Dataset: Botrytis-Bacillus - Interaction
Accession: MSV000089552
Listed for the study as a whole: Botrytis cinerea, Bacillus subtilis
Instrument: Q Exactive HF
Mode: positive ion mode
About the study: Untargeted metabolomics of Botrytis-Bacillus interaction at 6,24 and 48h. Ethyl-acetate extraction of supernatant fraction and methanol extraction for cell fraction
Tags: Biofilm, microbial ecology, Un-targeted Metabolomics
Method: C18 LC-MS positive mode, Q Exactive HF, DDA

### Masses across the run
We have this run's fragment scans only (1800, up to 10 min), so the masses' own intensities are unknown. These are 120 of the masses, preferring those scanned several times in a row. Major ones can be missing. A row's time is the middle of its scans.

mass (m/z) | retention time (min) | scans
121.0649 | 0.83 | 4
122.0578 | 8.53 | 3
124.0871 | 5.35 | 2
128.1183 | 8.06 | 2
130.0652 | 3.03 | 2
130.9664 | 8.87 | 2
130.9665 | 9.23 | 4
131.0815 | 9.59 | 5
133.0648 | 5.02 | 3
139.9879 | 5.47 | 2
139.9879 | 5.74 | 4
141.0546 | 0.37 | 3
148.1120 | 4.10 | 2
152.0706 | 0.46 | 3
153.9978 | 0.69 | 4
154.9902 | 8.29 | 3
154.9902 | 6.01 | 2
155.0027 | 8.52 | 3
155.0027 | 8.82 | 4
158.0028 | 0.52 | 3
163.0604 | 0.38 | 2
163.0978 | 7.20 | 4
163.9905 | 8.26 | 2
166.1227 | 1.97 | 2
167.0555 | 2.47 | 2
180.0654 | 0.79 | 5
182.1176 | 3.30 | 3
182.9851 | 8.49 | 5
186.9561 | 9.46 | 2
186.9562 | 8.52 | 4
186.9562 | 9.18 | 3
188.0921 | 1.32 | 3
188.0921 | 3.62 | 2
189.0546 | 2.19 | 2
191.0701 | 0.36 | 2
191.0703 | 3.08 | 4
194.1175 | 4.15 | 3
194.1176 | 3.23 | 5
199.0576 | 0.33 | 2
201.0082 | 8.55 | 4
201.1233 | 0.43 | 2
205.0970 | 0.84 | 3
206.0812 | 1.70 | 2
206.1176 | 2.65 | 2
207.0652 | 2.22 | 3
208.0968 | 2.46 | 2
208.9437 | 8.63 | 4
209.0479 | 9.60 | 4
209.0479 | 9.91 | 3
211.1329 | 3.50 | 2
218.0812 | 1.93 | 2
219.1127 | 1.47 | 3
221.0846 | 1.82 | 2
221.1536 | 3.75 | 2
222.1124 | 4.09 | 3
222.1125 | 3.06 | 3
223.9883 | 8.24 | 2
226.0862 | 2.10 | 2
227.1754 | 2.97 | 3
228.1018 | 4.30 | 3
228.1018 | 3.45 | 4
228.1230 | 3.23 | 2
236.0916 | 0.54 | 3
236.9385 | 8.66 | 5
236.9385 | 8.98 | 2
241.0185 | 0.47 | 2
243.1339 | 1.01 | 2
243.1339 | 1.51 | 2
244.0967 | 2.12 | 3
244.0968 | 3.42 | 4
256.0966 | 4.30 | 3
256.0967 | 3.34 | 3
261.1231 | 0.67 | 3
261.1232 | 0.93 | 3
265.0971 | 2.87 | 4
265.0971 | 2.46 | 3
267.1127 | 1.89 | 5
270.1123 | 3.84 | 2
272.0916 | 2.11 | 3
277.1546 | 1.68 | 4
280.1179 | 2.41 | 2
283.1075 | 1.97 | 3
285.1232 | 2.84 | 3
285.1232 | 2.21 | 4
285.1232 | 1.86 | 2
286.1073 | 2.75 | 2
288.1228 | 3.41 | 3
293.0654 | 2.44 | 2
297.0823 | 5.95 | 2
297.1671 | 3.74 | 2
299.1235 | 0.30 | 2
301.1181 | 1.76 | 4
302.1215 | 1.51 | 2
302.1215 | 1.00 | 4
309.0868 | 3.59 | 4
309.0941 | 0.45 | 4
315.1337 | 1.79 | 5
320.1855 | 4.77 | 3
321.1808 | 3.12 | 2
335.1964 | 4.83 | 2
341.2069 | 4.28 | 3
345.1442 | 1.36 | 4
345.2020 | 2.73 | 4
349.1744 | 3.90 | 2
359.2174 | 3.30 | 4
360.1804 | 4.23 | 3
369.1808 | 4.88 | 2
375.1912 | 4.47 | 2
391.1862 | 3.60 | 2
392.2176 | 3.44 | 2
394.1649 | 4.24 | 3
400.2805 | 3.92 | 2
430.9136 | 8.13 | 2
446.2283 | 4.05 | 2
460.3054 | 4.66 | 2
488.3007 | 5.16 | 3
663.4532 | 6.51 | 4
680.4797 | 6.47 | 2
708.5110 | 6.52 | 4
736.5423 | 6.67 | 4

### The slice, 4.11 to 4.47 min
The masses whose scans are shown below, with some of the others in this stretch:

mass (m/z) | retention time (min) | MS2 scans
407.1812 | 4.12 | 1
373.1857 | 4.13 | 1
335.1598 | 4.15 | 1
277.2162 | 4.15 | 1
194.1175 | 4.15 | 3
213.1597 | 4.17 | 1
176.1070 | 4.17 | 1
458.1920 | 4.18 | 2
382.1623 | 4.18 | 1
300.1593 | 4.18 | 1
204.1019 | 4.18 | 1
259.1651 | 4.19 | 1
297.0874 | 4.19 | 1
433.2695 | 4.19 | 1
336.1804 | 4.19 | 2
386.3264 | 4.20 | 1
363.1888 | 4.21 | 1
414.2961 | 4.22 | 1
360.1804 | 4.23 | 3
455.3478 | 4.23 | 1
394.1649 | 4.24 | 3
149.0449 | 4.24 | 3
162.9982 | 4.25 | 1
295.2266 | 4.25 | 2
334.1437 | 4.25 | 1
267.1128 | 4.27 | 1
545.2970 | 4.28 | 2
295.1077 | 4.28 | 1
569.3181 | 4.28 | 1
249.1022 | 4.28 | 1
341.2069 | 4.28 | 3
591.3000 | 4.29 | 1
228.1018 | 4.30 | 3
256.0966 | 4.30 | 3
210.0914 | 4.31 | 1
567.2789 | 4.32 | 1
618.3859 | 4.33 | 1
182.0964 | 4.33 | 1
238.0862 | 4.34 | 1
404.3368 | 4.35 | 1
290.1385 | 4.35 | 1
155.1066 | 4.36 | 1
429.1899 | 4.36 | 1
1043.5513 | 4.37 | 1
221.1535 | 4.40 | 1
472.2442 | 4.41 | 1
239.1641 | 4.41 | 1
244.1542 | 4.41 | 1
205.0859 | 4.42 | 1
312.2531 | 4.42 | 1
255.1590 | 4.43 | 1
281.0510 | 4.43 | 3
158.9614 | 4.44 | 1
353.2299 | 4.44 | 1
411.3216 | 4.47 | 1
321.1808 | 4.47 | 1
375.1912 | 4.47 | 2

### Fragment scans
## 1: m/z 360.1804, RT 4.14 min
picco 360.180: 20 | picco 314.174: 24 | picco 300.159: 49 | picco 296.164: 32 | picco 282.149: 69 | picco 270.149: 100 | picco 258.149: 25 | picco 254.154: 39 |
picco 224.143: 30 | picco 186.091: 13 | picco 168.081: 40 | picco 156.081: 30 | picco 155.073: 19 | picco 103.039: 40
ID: Composition C20H26NO5+; not identified further.
Peaks:
  103.039 C4H7O3+
  155.073 C11H9N+•
  156.081 C11H10N+
  168.081 C12H10N+
  186.091 C12H12NO+
  224.143 C16H18N+
  254.154 C17H20NO+
  258.149 C16H20NO2+
  270.149 C17H20NO2+ loss of C3H6O3
  282.149 C18H20NO2+ loss of C2H6O3
  296.164 C19H22NO2+ loss of CH2O2 + H2O
  300.159 C18H22NO3+ loss of C2H4O2
  360.180 C20H26NO5+ (precursor)

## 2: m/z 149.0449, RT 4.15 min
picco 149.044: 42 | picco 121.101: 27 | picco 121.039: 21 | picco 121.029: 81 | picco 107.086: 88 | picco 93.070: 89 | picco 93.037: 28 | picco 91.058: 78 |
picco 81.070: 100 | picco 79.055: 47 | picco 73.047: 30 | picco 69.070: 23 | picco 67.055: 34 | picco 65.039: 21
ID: Small ions: 121.039 C6H5N2O+, 79.055 C6H7+.

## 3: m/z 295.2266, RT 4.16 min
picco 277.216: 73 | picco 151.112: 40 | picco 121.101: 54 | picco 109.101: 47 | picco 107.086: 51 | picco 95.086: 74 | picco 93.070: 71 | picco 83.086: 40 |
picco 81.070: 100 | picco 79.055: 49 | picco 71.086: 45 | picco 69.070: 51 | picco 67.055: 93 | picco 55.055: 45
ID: Composition C18H31O3+; not identified further.
Peaks:
  55.055 C4H7+
  67.055 C5H7+
  69.070 C5H9+
  71.086 C5H11+
  79.055 C6H7+
  81.070 C6H9+
  83.086 C6H11+
  93.070 C7H9+
  95.086 C7H11+
  107.086 C8H11+
  109.101 C8H13+
  121.101 C9H13+
  151.112 C10H15O+
  277.216 C18H29O2+ loss of H2O

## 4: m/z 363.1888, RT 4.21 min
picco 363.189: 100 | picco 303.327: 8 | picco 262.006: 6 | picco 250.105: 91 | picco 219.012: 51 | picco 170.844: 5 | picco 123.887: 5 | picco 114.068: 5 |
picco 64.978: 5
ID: Composition C17H28N2NaO5+; not identified further. A better scan would help confirm this.
Structure candidates for C17H28N2O5 [M+Na]+, most likely first:
  Perindoprilat, CCCC(NC(C)C(=O)N1C(C(=O)O)CC2CCCCC21)C(=O)O (0.10)
  other (0.90)
Peaks:
  250.105 C11H17NNaO4+
  363.189 C17H28N2NaO5+ (precursor)

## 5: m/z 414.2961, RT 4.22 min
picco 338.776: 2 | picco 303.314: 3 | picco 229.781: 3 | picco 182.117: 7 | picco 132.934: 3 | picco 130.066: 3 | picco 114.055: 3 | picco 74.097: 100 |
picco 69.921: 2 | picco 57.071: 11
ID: Small ions: 74.097 C4H12N+. Candidate ion formulas, none certain: C21H40N3O5+ 0.13.

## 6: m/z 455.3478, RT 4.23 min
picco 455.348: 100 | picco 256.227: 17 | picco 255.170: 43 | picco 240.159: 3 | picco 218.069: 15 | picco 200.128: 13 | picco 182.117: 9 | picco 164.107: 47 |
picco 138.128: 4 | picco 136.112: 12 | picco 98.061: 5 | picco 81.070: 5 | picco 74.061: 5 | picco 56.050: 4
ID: Composition C25H47N2O5+; not identified further.
Peaks:
  56.050 C3H6N+
  74.061 C3H8NO+
  81.070 C6H9+
  98.061 C5H8NO+
  136.112 C9H14N+
  138.128 C9H16N+
  164.107 C10H14NO+
  182.117 C10H16NO2+
  200.128 C10H18NO3+
  240.159 C13H22NO3+
  255.170 C13H23N2O3+
  256.227 C15H30NO2+
  455.348 C25H47N2O5+ (precursor)

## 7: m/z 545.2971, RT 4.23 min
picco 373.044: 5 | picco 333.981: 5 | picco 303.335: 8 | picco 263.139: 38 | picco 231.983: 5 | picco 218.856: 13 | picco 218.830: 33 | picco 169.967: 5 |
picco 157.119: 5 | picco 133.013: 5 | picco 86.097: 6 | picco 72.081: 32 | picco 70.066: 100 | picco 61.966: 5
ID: C28H41N4O7+; most likely C28H40N4O7 as [M+H]+. No structure assigned. Likely class: Carboxylic acids and derivatives. Another ion of the same compound would help confirm this.
Peaks:
  70.066 C4H8N+
  72.081 C4H10N+
  86.097 C5H12N+
  133.013 C4H5O5+
  263.139 C14H19N2O3+

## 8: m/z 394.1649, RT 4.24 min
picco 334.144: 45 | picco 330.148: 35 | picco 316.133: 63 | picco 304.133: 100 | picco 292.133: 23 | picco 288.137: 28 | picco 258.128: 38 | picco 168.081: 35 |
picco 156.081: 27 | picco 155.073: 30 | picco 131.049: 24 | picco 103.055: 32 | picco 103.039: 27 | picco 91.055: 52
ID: C23H24NO5+; most likely C23H23NO5 as [M+H]+. No structure assigned.
Peaks:
  91.055 C7H7+
  103.039 C4H7O3+
  103.055 C8H7+
  131.049 C9H7O+
  155.073 C11H9N+•
  156.081 C11H10N+
  168.081 C12H10N+
  258.128 C19H16N+
  292.133 C19H18NO2+
  316.133 C21H18NO2+ loss of C2H6O3
  334.144 C21H20NO3+ loss of C2H4O2

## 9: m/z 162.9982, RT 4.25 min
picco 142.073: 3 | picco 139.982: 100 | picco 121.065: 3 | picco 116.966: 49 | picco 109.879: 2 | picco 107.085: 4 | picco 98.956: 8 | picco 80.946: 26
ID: Reads as inorganic or metal-containing ion.

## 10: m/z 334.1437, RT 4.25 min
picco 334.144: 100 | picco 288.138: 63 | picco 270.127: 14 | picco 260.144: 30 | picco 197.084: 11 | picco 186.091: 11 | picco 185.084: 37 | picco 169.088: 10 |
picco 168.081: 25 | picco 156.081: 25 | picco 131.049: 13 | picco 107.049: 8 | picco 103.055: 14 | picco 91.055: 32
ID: Composition C21H20NO3+; not identified further.
Peaks:
  91.055 C7H7+
  103.055 C8H7+
  107.049 C7H7O+
  131.049 C9H7O+
  156.081 C11H10N+
  168.081 C12H10N+
  169.088 C12H11N+•
  185.084 C12H11NO+•
  186.091 C12H12NO+
  197.084 C13H11NO+•
  260.144 C19H18N+ loss of C2H2O3
  270.127 C20H16N+ loss of CH2O2 + H2O
  288.138 C20H18NO+ loss of CH2O2
  334.144 C21H20NO3+ (precursor)

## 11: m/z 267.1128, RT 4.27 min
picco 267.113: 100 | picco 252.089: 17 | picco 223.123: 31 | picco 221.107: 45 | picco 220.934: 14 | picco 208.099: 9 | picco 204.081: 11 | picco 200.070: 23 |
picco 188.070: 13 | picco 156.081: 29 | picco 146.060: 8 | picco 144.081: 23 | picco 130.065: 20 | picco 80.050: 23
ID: C16H15N2O2+; most likely C16H14N2O2 as [M+H]+. No structure assigned.
Structure candidates for C16H14N2O2 [M+H]+, most likely first:
  O=C(O)C1Cc2c([nH]c3ccccc23)C2C=CC=CN12 (in silico) (0.13)
  other (0.87)
Peaks:
  80.050 C5H6N+
  130.065 C9H8N+
  144.081 C10H10N+
  146.060 C9H8NO+
  156.081 C11H10N+
  188.070 C11H10NO2+ loss of C5H5N
  200.070 C12H10NO2+ loss of C4H5N
  204.081 C15H10N+ loss of CH5NO2
  208.099 C14H12N2+•
  221.107 C15H13N2+ loss of CH2O2
  223.123 C15H15N2+ loss of CO2
  267.113 C16H15N2O2+ (precursor)

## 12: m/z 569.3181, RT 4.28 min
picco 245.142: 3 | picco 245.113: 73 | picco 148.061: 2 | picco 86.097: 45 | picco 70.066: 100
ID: Composition C27H45N4O9+; not identified further.
Peaks:
  70.066 C4H8N+
  86.097 C5H12N+
  245.113 C10H17N2O5+

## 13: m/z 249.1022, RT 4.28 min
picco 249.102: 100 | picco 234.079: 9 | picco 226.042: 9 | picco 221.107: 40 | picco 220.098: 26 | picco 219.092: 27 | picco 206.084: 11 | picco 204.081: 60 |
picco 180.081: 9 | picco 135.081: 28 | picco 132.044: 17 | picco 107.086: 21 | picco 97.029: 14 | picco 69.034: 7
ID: Composition C16H13N2O+; not identified further. Likely class: Benzazepines.
Peaks:
  69.034 C4H5O+
  132.044 C8H6NO+
  180.081 C13H10N+ loss of C3H3NO
  204.081 C15H10N+ loss of CH3NO
  219.092 C15H11N2+ loss of CH2O
  221.107 C15H13N2+ loss of CO
  234.079 C15H10N2O+•
  249.102 C16H13N2O+ (precursor)

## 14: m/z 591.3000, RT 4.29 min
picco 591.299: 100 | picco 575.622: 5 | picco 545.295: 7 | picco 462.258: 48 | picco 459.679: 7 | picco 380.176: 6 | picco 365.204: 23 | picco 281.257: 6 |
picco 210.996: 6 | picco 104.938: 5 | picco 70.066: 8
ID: C27H44N4NaO9+; most likely C27H44N4O9 as [M+Na]+. No structure assigned. Another ion of the same compound would help confirm this.
Peaks:
  70.066 C4H8N+
  281.257 C15H34N2NaO+
  365.204 C14H29N4O7+
  462.258 C22H37N3NaO6+
  545.295 C26H42N4NaO7+ loss of CH2O2
  591.299 C27H44N4NaO9+ (precursor)

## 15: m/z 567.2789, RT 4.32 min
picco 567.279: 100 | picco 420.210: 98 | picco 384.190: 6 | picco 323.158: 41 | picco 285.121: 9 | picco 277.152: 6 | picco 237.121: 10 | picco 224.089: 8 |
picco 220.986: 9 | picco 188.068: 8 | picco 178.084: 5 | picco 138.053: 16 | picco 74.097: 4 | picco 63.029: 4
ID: Appears at about the same time as scan 7, and the two masses fit one molecule, C28H40N4O7, as [M+H]+ there and [M+Na]+ here. That would make the ion C28H40N4NaO7+.
Peaks:
  138.053 C5H9NNaO2+
  178.084 C8H13NNaO2+
  224.089 C9H15NNaO4+
  237.121 C10H18N2NaO3+
  285.121 C14H18N2NaO3+
  384.190 C19H27N3NaO4+
  420.210 C19H31N3NaO6+
  567.279 C28H40N4NaO7+ (precursor)

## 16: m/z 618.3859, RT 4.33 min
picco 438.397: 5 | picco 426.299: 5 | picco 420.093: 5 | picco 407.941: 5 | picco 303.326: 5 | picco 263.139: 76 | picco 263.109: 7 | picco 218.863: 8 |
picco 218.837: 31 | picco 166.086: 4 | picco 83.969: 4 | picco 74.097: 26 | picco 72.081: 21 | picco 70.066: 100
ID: Small ions: 74.097 C4H12N+, 72.081 C4H10N+.

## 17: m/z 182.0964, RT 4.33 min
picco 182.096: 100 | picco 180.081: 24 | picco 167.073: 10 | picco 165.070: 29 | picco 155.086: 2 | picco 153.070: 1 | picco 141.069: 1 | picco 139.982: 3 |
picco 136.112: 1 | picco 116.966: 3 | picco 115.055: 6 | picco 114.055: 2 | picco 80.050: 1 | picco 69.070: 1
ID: Composition C13H12N+; not identified further.
Peaks:
  115.055 C9H7+ loss of C4H5N
  155.086 C12H11+ loss of HCN
  165.070 C13H9+ loss of NH3
  167.073 C12H9N+•
  182.096 C13H12N+ (precursor)

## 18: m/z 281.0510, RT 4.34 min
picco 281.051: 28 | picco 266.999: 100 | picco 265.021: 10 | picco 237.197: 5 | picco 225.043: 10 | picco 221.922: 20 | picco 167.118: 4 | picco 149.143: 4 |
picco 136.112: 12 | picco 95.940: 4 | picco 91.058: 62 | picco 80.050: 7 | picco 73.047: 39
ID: Reads as siloxane background ion.

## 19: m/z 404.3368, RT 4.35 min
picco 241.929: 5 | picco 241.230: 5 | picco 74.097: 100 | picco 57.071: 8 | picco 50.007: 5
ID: Ion formula probably C22H46NO5+.
Peaks:
  57.071 C4H9+
  74.097 C4H12N+

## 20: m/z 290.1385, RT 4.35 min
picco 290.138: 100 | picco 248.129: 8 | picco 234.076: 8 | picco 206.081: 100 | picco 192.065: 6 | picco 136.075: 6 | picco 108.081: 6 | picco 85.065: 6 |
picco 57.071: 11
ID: C16H20NO4+; most likely C16H19NO4 as [M+H]+. No structure assigned.
Peaks:
  57.071 C4H9+
  85.065 C5H9O+
  108.081 C7H10N+
  192.065 C10H10NO3+ loss of C6H10O
  206.081 C11H12NO3+ loss of C5H8O
  234.076 C12H12NO4+ loss of C4H8
  248.129 C14H18NO3+ loss of C2H2O
  290.138 C16H20NO4+ (precursor)

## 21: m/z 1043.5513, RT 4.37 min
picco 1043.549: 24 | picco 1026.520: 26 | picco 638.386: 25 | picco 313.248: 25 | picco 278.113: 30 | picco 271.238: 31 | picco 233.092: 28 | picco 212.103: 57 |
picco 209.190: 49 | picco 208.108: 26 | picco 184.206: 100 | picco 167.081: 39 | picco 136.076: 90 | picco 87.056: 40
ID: [M+H]+ of C48H74N12O14; a weak lead is Iturin A, CC(C)CCCCCCCCC1CC(=O)NC(CC(N)=O)C(=O)NC(Cc2ccc(O)cc2)C(=O)NC(CC(N)=O)C(=O)NC(CCC(N)=O)C(=O)N2CCCC2C(=O)NC(CC(N)=O)C(=O)NC(CO)C(=O)N1 or something close to it. Likely class: Peptidomimetics.
Peaks:
  87.056 C3H7N2O+
  136.076 C8H10NO+
  167.081 C8H11N2O2+
  184.206 C12H26N+
  208.108 C10H14N3O2+
  209.190 C14H25O+
  212.103 C9H14N3O3+
  233.092 C12H13N2O3+
  271.238 C15H31N2O2+
  278.113 C13H16N3O4+
  313.248 C17H33N2O3+
  1043.549 C48H75N12O14+ (precursor)

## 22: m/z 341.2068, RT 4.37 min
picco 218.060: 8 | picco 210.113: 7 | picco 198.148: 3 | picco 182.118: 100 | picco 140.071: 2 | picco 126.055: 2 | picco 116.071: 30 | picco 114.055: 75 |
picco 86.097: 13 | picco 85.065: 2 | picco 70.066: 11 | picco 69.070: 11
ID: C17H29N2O5+; most likely C17H28N2O5 as [M+H]+. No structure assigned. Likely class: Carboxylic acids and derivatives.
Peaks:
  69.070 C5H9+
  70.066 C4H8N+
  86.097 C5H12N+
  114.055 C5H8NO2+
  116.071 C5H10NO2+
  182.118 C10H16NO2+
  210.113 C11H16NO3+

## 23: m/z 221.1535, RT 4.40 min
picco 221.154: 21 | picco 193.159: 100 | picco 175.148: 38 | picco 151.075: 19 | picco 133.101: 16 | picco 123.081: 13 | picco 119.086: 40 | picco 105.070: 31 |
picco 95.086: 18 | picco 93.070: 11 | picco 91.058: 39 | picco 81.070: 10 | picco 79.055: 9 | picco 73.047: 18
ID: Composition C14H21O2+; not identified further.
Peaks:
  79.055 C6H7+
  81.070 C6H9+
  93.070 C7H9+
  95.086 C7H11+
  105.070 C8H9+
  119.086 C9H11+
  123.081 C8H11O+ loss of C6H10O
  133.101 C10H13+ loss of C4H8O2
  151.075 C9H11O2+ loss of C5H10
  175.148 C13H19+ loss of CH2O2
  193.159 C13H21O+ loss of CO
  221.154 C14H21O2+ (precursor)

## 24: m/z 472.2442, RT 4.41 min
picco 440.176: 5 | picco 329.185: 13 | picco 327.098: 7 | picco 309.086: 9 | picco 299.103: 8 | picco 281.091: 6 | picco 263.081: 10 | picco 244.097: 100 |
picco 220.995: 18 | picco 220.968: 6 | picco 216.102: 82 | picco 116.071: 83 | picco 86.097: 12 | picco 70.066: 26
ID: Ion formula probably C25H34N3O6+.
Peaks:
  70.066 C4H8N+
  86.097 C5H12N+
  116.071 C5H10NO2+
  216.102 C13H14NO2+
  244.097 C14H14NO3+
  299.103 C16H15N2O4+
  327.098 C17H15N2O5+

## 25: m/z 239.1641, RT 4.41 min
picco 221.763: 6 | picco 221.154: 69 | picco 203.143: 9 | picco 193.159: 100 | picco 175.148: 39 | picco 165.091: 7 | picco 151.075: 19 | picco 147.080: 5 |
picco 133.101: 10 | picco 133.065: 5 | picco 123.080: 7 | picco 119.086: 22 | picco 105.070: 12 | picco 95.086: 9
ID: 3,4-Dimethyl-5-pentyl-2-furanpropanoic acid, C14H22O3, [M+H]+, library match (level 2). SMILES CCCCCc1oc(CCC(=O)O)c(C)c1C. Class: Lipids and lipid-like molecules / Fatty Acyls.
Peaks:
  95.086 C7H11+
  105.070 C8H9+
  119.086 C9H11+
  123.080 C8H11O+
  133.101 C10H13+
  151.075 C9H11O2+ loss of C5H12O
  165.091 C10H13O2+ loss of C4H10O
  175.148 C13H19+ loss of CH2O2 + H2O
  193.159 C13H21O+ loss of CH2O2
  203.143 C14H19O+ loss of 2 H2O
  221.154 C14H21O2+ loss of H2O

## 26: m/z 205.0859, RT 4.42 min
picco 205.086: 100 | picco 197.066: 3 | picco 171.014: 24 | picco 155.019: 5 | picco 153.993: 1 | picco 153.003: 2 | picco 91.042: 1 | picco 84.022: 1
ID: Ion formula probably C12H13O3+. Another ion of the same compound would help confirm this.

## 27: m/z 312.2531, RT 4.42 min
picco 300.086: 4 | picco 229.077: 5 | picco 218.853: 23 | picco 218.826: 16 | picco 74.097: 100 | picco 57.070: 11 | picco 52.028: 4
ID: Composition C18H34NO3+; not identified further.
Peaks:
  57.070 C4H9+
  74.097 C4H12N+

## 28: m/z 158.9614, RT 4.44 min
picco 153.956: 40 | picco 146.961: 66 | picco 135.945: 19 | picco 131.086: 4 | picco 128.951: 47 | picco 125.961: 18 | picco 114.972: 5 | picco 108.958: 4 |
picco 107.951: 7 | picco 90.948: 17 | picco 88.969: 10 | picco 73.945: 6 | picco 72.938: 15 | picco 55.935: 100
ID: Reads as salt cluster ion.

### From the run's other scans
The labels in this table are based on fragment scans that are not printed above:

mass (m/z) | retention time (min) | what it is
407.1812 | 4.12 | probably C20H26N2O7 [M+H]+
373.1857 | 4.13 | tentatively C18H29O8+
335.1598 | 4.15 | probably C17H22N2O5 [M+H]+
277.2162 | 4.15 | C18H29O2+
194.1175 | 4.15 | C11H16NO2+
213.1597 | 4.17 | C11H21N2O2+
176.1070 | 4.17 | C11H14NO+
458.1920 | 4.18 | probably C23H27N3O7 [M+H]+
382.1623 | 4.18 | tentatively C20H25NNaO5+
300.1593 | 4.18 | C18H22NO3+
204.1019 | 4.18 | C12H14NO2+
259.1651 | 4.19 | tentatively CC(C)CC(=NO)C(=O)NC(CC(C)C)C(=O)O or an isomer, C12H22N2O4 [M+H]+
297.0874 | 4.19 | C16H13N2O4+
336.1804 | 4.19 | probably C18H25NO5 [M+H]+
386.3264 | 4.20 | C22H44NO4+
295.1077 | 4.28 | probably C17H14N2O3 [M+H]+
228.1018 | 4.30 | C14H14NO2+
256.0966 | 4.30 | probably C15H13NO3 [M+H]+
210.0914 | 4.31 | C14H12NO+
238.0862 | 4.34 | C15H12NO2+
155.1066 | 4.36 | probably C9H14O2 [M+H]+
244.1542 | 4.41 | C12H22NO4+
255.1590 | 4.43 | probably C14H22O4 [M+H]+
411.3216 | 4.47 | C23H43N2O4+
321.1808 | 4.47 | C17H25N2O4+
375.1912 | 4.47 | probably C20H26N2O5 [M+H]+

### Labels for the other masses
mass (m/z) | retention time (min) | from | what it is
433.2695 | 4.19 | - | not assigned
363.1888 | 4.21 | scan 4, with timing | probably [M+Na]+ of the molecule that gives 341.2069 (C17H28N2O5)
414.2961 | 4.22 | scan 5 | not assigned
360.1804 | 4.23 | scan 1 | C20H26NO5+
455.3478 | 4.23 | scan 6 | C25H47N2O5+
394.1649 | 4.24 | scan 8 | probably C23H23NO5 [M+H]+
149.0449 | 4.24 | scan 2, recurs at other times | not assigned (perhaps background, or a peak's tail)
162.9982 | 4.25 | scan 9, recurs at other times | probably an inorganic or metal-containing ion (perhaps background, or a peak's tail)
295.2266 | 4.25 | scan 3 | C18H31O3+
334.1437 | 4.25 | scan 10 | C21H20NO3+
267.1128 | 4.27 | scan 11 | probably C16H14N2O2 [M+H]+
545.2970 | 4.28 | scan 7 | probably C28H40N4O7 [M+H]+
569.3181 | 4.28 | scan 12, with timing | probably [M+H]+ of the molecule that gives 591.3000 (C27H44N4O9)
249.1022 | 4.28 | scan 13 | C16H13N2O+
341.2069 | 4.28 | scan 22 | probably C17H28N2O5 [M+H]+
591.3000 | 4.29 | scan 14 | probably C27H44N4O9 [M+Na]+
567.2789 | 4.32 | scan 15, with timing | probably [M+Na]+ of the molecule that gives 545.2970 (C28H40N4O7)
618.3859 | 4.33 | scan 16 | not assigned
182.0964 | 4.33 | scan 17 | C13H12N+
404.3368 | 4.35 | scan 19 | tentatively C22H46NO5+
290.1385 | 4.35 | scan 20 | probably C16H19NO4 [M+H]+
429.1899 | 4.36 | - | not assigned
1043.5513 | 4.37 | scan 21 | tentatively Iturin A or an isomer, C48H74N12O14 [M+H]+
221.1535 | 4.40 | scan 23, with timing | probably [M+H-H2O]+ of the molecule that gives 239.1641 (putatively 3,4-Dimethyl-5-pentyl-2-furanpropanoic acid)
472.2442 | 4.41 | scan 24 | tentatively C25H34N3O6+
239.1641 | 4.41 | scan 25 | putatively 3,4-Dimethyl-5-pentyl-2-furanpropanoic acid, C14H22O3 [M+H]+
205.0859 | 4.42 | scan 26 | tentatively C12H13O3+
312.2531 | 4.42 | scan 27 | C18H34NO3+
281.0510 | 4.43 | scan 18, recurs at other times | probably a siloxane background ion (perhaps background, or a peak's tail)
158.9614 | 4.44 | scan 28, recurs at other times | probably a salt cluster ion (perhaps background, or a peak's tail)
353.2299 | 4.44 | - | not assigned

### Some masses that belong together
- At 4.28 min, 2 masses probably come from one molecule, C28H40N4O7: 545.2970 [M+H]+ and 567.2789 [M+Na]+.
- At 4.28 min, 2 masses probably come from one molecule, C17H28N2O5: 341.2069 [M+H]+ and 363.1888 [M+Na]+.
- At 4.29 min, 2 masses probably come from one molecule, C27H44N4O9: 591.3000 [M+Na]+ and 569.3181 [M+H]+.
- At 4.41 min, 2 masses probably come from one molecule, putatively 3,4-Dimethyl-5-pentyl-2-furanpropanoic acid (C14H22O3): 239.1641 [M+H]+ and 221.1535 [M+H-H2O]+.